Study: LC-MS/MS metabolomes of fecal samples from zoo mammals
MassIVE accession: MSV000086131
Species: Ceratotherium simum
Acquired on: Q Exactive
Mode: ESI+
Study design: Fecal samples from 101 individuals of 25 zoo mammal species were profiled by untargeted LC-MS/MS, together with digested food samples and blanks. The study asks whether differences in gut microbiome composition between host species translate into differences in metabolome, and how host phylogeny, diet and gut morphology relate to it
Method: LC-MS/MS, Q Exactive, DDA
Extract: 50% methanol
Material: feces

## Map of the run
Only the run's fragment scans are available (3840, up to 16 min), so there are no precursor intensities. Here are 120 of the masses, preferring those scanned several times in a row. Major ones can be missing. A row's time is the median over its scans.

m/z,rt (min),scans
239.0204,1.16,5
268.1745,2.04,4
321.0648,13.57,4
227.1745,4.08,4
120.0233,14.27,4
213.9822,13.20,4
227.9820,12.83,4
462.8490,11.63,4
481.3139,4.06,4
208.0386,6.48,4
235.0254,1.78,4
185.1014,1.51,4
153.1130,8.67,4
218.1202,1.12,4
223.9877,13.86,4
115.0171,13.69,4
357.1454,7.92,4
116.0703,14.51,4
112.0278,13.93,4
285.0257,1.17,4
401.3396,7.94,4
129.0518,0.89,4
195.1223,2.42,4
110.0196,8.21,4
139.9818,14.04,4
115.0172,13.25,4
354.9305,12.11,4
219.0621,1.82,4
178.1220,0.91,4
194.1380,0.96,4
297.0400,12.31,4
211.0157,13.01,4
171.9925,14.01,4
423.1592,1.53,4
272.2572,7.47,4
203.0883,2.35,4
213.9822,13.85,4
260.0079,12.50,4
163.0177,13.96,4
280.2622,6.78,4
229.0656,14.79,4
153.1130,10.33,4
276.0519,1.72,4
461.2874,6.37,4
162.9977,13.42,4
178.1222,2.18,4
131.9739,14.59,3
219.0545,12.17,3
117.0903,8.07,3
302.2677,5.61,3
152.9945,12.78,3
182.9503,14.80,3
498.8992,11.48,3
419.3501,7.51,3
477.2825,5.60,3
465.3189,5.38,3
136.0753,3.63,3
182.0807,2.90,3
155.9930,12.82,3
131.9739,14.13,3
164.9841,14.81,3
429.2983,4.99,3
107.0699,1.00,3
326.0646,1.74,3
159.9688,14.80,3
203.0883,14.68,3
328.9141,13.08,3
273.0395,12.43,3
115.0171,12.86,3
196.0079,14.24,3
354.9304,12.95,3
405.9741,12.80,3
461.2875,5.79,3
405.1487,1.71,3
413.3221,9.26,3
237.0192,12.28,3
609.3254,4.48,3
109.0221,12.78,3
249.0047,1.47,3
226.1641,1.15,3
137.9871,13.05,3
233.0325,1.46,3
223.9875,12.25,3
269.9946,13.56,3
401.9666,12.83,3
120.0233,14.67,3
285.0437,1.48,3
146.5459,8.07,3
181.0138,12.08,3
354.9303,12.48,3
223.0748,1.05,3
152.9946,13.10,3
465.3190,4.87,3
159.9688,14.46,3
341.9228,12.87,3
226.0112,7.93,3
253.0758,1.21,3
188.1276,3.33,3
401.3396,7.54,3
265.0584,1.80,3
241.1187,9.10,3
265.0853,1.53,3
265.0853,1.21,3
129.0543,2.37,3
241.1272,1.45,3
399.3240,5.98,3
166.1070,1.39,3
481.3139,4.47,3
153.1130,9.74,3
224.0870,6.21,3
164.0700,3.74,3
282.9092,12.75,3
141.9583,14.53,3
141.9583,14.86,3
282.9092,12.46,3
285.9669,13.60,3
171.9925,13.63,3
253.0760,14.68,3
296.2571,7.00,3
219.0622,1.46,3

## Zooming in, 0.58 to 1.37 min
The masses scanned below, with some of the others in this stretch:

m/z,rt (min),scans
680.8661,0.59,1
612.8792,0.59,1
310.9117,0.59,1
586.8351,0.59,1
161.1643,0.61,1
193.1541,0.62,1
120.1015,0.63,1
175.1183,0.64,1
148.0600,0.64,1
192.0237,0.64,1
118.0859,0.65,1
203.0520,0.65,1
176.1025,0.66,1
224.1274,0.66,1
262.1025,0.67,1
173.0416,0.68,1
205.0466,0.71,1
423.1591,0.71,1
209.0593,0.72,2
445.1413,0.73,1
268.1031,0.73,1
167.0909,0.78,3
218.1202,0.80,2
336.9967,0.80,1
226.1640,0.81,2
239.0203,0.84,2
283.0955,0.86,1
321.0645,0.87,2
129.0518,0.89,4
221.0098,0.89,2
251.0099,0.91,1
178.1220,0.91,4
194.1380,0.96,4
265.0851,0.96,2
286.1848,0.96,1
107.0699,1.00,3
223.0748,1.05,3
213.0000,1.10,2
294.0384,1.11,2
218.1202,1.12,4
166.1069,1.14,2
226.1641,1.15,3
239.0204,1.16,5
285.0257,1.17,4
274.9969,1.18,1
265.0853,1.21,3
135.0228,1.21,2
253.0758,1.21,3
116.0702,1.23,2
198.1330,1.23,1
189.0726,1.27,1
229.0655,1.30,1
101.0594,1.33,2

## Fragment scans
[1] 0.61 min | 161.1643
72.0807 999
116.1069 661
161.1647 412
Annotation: Tentatively 2-[2-(dimethylamino)ethoxy]-N,N-dimethylethanamine, CN(C)CCOCCN(C)C (C8H20N2O, [M+H]+). Class: Organonitrogen compounds.
Peaks:
  72.0807 = C4H10N+ (C4H11NO lost)
  116.1069 = C6H14NO+ (C2H7N lost)
  161.1647 = precursor
Possible structures for C8H20N2O [M+H]+ (probability):
  2-[2-(dimethylamino)ethoxy]-N,N-dimethylethanamine, CN(C)CCOCCN(C)C, p=67%
  something else, p=33%

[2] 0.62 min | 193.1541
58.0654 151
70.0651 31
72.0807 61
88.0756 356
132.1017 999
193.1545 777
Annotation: C8H21N2O3+; most likely C8H20N2O3 as [M+H]+. No structure assigned.
Peaks:
  58.0654 = C3H8N+
  72.0807 = C4H10N+
  88.0756 = C4H10NO+
  132.1017 = C6H14NO2+ (C2H7NO lost)
  193.1545 = precursor

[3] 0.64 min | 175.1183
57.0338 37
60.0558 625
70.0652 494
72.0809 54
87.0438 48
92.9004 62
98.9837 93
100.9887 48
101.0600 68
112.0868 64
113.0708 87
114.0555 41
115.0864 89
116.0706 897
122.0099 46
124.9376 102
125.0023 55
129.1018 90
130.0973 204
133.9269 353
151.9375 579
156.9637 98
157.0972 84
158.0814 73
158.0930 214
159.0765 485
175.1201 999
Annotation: [M+H]+ of C6H14N4O2, probably Arginine, NC(N)=NCCCC(N)C(=O)O. Class: Carboxylic acids and derivatives.
Peaks:
  57.0338 = C3H5O+
  70.0652 = C4H8N+
  72.0809 = C4H10N+
  87.0438 = C4H7O2+ (C2H8N4 lost)
  112.0868 = C5H10N3+ (CH5NO2 lost)
  113.0708 = C5H9N2O+ (CH6N2O lost)
  114.0555 = C5H8NO2+ (CH7N3 lost)
  115.0864 = C5H11N2O+ (CH4N2O lost)
  116.0706 = C5H10NO2+ (CH5N3 lost)
  130.0973 = C5H12N3O+ (CH3NO lost)
  158.0930 = C6H12N3O2+ (NH3 lost)
  175.1201 = precursor
Possible structures for C6H14N4O2 [M+H]+ (probability):
  Arginine, NC(N)=NCCCC(N)C(=O)O, p=71%
  something else, p=29%

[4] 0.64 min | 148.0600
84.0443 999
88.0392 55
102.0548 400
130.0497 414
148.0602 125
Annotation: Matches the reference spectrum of glutamic acid. Formula C5H9NO4, ion [M+H]+, structure O=C(O)CCC(N)C(=O)O. (Organic acids and derivatives > Carboxylic acids and derivatives).
Peaks:
  84.0443 = C4H6NO+ (CH2O2 + H2O lost)
  102.0548 = C4H8NO2+ (CH2O2 lost)
  130.0497 = C5H8NO3+ (H2O lost)
  148.0602 = precursor

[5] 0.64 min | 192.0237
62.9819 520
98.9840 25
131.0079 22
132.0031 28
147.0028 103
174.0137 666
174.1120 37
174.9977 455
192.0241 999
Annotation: Comes out with scan 4, and together they fit one molecule, C5H9NO4, as [M+H]+ there and [M+2Na-H]+ here. Without that clue: Precursor loses NH3 to 174.9977, H2O to 174.0137, CH3NO to 147.0028, C5H7NO3 to 62.9819. No formula scored well. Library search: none.

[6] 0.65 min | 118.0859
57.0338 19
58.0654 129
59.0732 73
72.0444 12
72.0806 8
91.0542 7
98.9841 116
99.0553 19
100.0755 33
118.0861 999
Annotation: The ion is C5H12NO2+.
Peaks:
  57.0338 = C3H5O+ (C2H7NO lost)
  58.0654 = C3H8N+ (C2H4O2 lost)
  72.0444 = C3H6NO+ (C2H6O lost)
  72.0806 = C4H10N+ (CH2O2 lost)
  100.0755 = C5H10NO+ (H2O lost)
  118.0861 = precursor

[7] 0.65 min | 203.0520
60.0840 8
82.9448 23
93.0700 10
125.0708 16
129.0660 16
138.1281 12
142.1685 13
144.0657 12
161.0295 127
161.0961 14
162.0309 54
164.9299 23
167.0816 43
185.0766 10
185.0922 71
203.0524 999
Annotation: Best ion formula, uncertain: C6H12NaO6+. A better scan would help confirm this.

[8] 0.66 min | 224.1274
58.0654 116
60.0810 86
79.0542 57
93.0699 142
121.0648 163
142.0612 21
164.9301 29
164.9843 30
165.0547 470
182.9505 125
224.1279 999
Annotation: The ion is C12H18NO3+. A better scan would help confirm this.
Peaks:
  58.0654 = C3H8N+
  60.0810 = C3H10N+
  79.0542 = C6H7+
  93.0699 = C7H9+
  121.0648 = C8H9O+
  165.0547 = C9H9O3+ (C3H9N lost)
  224.1279 = precursor

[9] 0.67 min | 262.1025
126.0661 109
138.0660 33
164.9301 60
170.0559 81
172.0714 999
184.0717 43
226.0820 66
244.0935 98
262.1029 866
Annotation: C9H16N3O6+; most likely C9H15N3O6 as [M+H]+. No structure assigned.
Peaks:
  126.0661 = C5H8N3O+
  170.0559 = C6H8N3O3+ (C3H8O3 lost)
  172.0714 = C6H10N3O3+ (C3H6O3 lost)
  184.0717 = C7H10N3O3+ (C2H6O3 lost)
  226.0820 = C9H12N3O4+ (2 H2O lost)
  244.0935 = C9H14N3O5+ (H2O lost)
  262.1029 = precursor

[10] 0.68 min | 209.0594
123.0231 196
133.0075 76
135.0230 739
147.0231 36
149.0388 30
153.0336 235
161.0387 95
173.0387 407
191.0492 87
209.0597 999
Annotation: Likely calcium adduct ion: CaC8H13N2O2+. A better scan would help confirm this.

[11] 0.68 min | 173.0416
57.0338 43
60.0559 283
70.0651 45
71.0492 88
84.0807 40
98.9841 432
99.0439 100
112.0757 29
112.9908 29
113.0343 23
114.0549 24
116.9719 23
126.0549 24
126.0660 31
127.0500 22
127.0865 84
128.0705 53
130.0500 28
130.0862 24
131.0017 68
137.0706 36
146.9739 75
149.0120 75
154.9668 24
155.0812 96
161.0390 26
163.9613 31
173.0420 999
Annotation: Small ions: 127.0500 C5H7N2O2+, 113.0343 C4H5N2O2+, 71.0492 C4H7O+, 57.0338 C3H5O+. No formula scored well. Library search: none.

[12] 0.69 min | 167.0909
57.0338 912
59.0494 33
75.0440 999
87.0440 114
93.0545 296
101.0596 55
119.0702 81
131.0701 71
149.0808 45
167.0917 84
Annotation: [M+H]+ of C6H14O5, probably Diglycerol, OCC(O)COCC(O)CO. Class: Glycerolipids.
Peaks:
  57.0338 = C3H5O+
  75.0440 = C3H7O2+ (C3H8O3 lost)
  87.0440 = C4H7O2+
  93.0545 = C3H9O3+ (C3H6O2 lost)
  101.0596 = C5H9O2+
  119.0702 = C5H11O3+ (CH4O2 lost)
  131.0701 = C6H11O3+ (2 H2O lost)
  149.0808 = C6H13O4+ (H2O lost)
  167.0917 = precursor
Possible structures for C6H14O5 [M+H]+ (probability):
  Diglycerol, OCC(O)COCC(O)CO, p=74%
  something else, p=26%

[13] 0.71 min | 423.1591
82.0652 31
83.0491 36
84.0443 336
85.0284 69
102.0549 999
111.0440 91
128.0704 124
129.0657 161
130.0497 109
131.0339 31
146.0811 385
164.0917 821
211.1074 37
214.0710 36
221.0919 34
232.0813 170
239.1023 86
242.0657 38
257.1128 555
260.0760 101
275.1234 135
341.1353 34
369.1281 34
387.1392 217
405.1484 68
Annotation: C16H27N2O11+; most likely C16H26N2O11 as [M+H]+. No structure assigned. Class: Carboxylic acids and derivatives.
Peaks:
  84.0443 = C4H6NO+
  85.0284 = C4H5O2+
  102.0549 = C4H8NO2+
  111.0440 = C6H7O2+
  128.0704 = C6H10NO2+
  129.0657 = C5H9N2O2+
  130.0497 = C5H8NO3+
  146.0811 = C6H12NO3+
  164.0917 = C6H14NO4+
  232.0813 = C9H14NO6+
  239.1023 = C11H15N2O4+
  257.1128 = C11H17N2O5+
  260.0760 = C10H14NO7+
  275.1234 = C11H19N2O6+
  387.1392 = C16H23N2O9+ (2 H2O lost)

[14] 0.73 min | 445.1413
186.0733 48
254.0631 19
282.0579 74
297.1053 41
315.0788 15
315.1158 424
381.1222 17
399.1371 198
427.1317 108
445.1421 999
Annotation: Elutes with scan 13, and the two masses fit one molecule, C16H26N2O11, as [M+H]+ there and [M+Na]+ here. So this ion is probably C16H26N2NaO11+.
Peaks:
  186.0733 = C6H13NNaO4+
  254.0631 = C9H13NNaO6+
  282.0579 = C10H13NNaO7+
  297.1053 = C11H18N2NaO6+
  315.1158 = C11H20N2NaO7+
  399.1371 = C15H24N2NaO9+ (CH2O2 lost)
  427.1317 = C16H24N2NaO10+ (H2O lost)
  445.1421 = precursor

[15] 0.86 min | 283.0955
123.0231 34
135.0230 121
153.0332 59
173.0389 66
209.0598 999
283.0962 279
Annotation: Precursor ion composition C17H15O4+; no structure assigned.
Peaks:
  209.0598 = C14H9O2+ (C3H6O2 lost)
  283.0962 = precursor

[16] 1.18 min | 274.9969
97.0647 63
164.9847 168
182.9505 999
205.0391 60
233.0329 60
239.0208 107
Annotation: Reads as inorganic or metal-containing ion.

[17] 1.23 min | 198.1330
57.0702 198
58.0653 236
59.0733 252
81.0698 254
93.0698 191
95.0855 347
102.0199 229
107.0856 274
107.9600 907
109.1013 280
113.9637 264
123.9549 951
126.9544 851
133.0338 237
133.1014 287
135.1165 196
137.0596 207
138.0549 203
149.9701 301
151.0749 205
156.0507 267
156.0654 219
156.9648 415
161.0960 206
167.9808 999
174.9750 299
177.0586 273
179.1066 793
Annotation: Best ion formula, uncertain: C7H20NO5+. Another ion of the same compound would help confirm this. Some main peaks are unassigned, so the spectrum may be mixed.

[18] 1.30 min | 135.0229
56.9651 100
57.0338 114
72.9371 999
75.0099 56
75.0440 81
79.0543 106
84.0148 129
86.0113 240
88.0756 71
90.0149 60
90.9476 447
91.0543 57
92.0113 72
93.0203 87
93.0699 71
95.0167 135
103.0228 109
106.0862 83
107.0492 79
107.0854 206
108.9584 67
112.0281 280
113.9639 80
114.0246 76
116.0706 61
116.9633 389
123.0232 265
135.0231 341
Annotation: Small ions: 75.0440 C3H7O2+, 57.0338 C3H5O+. No formula scored well. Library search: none.

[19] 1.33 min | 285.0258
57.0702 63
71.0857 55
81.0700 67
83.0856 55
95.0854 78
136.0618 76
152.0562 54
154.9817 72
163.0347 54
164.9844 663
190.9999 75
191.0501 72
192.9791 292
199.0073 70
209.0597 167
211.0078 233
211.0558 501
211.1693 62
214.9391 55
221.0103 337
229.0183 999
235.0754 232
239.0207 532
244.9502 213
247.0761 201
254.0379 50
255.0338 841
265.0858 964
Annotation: Precursor loses CH2O2 to 239.0207, CH2O2 + H2O to 221.0103. Small ions: 136.0618 C5H6N5+, 83.0856 C6H11+, 81.0700 C6H9+, 71.0857 C5H11+, 57.0702 C4H9+. No formula scored well. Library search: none.

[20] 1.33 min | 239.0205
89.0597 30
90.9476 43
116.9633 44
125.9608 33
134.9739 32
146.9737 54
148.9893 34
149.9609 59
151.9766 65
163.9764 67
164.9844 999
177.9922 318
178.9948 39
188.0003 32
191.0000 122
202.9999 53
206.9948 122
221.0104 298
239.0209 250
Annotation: Likely iron adduct ion: FeC6H15O6+.

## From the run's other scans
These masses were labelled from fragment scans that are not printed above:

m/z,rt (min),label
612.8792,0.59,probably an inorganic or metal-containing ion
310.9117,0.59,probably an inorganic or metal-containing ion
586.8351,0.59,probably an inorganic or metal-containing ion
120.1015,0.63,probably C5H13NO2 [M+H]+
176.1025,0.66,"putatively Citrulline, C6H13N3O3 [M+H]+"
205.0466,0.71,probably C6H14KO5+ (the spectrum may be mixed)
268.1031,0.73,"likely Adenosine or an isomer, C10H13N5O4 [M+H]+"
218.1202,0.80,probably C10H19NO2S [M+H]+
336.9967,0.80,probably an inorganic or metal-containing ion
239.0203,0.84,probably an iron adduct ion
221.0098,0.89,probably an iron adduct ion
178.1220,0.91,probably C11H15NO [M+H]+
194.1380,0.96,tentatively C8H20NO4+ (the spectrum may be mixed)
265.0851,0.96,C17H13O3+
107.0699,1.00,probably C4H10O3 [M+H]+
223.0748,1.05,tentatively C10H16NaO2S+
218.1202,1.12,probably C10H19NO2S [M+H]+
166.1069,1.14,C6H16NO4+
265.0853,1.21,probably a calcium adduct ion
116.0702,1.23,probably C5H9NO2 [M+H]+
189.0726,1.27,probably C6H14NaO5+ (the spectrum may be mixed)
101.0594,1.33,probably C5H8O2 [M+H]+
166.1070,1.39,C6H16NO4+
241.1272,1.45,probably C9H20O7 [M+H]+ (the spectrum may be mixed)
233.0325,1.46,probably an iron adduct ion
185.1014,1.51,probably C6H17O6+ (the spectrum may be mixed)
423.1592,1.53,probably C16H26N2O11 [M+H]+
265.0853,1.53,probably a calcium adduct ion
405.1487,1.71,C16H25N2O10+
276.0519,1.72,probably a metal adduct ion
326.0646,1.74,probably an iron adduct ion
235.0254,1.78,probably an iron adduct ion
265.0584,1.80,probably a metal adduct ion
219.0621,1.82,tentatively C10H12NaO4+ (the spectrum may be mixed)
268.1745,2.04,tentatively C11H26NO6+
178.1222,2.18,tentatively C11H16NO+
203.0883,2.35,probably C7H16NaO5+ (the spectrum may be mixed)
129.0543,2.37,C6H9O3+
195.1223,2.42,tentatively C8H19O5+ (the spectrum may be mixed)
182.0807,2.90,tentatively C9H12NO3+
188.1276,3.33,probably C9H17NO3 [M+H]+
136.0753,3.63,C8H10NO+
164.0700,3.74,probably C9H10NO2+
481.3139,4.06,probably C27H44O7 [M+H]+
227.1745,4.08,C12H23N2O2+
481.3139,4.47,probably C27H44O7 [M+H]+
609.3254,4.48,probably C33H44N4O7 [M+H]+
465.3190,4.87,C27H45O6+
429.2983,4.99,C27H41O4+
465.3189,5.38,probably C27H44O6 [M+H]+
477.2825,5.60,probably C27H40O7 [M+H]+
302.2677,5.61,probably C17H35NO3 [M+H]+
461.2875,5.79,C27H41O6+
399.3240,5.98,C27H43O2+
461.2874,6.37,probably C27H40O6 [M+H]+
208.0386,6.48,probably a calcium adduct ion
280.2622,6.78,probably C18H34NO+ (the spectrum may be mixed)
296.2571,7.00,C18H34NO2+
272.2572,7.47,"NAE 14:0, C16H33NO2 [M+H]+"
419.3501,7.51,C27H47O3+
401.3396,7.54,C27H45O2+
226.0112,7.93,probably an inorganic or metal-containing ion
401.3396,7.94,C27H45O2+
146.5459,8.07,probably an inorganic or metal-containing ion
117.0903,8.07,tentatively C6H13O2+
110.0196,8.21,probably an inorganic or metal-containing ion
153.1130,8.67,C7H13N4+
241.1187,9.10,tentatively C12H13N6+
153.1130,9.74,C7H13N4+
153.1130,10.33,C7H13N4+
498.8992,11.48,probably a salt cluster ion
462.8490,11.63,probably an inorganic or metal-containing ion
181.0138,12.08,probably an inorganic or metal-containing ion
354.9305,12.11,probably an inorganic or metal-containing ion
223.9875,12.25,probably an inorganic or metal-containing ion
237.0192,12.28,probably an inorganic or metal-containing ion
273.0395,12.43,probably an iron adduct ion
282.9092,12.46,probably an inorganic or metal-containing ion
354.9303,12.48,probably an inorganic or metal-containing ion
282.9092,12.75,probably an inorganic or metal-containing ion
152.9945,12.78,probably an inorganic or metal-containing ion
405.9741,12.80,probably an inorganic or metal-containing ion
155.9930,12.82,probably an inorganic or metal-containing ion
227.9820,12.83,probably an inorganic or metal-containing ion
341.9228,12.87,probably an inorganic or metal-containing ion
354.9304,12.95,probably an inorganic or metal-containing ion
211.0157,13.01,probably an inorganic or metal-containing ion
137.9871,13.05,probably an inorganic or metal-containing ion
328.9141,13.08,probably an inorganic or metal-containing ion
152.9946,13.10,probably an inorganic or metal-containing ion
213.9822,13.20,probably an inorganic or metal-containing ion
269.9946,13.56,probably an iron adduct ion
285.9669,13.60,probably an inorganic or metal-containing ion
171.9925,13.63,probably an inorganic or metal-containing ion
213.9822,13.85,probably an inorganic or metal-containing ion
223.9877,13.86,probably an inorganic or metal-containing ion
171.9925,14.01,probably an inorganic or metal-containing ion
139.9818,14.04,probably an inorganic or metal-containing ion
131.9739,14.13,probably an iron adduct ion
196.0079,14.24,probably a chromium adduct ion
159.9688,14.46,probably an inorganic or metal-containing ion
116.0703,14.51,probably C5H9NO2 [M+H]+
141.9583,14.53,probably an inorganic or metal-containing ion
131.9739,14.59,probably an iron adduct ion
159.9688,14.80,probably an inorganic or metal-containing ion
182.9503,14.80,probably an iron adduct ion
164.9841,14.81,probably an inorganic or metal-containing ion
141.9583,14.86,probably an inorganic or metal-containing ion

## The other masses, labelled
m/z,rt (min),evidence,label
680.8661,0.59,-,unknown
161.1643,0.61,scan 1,"tentatively 2-[2-(dimethylamino)ethoxy]-N,N-dimethylethanamine, C8H20N2O [M+H]+, usually a lab contaminant"
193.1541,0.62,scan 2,probably C8H20N2O3 [M+H]+
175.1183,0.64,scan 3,"likely Arginine, C6H14N4O2 [M+H]+"
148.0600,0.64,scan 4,"putatively glutamic acid, C5H9NO4 [M+H]+"
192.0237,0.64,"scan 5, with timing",probably [M+2Na-H]+ of the molecule that gives 148.0600 (putatively glutamic acid)
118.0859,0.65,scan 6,C5H12NO2+
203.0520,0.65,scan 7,tentatively C6H12NaO6+
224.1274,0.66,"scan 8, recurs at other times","probably C12H18NO3+ (perhaps background, or a peak's tail)"
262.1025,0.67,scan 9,probably C9H15N3O6 [M+H]+
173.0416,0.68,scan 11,unknown
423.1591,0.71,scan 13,probably C16H26N2O11 [M+H]+
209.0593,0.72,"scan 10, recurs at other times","probably a calcium adduct ion (perhaps background, or a peak's tail)"
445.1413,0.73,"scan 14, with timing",probably [M+Na]+ of the molecule that gives 423.1591 (C16H26N2O11)
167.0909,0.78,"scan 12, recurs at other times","likely Diglycerol, C6H14O5 [M+H]+ (perhaps background, or a peak's tail)"
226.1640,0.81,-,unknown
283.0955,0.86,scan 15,C17H15O4+
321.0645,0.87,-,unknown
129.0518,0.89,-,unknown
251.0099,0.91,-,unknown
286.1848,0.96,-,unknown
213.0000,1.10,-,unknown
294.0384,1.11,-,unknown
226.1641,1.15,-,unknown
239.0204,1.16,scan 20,probably an iron adduct ion
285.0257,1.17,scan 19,unknown
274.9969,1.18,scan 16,probably an inorganic or metal-containing ion
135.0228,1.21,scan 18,unknown
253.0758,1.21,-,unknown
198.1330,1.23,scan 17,tentatively C7H20NO5+ (the spectrum may be mixed)
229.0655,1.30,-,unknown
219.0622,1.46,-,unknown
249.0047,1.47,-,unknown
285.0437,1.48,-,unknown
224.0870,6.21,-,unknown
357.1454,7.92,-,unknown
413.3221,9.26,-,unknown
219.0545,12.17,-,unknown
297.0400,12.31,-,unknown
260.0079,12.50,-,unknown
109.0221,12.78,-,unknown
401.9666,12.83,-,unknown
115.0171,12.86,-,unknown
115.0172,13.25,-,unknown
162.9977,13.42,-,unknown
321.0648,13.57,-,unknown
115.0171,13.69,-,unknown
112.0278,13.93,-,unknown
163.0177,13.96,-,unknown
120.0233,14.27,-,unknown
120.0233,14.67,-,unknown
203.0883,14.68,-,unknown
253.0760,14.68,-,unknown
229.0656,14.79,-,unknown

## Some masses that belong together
- At 0.64 min, 2 masses probably come from one molecule, putatively glutamic acid (C5H9NO4): 148.0600 [M+H]+ and 192.0237 [M+2Na-H]+.
- At 0.71 min, 2 masses probably come from one molecule, C16H26N2O11: 423.1591 [M+H]+ and 445.1413 [M+Na]+.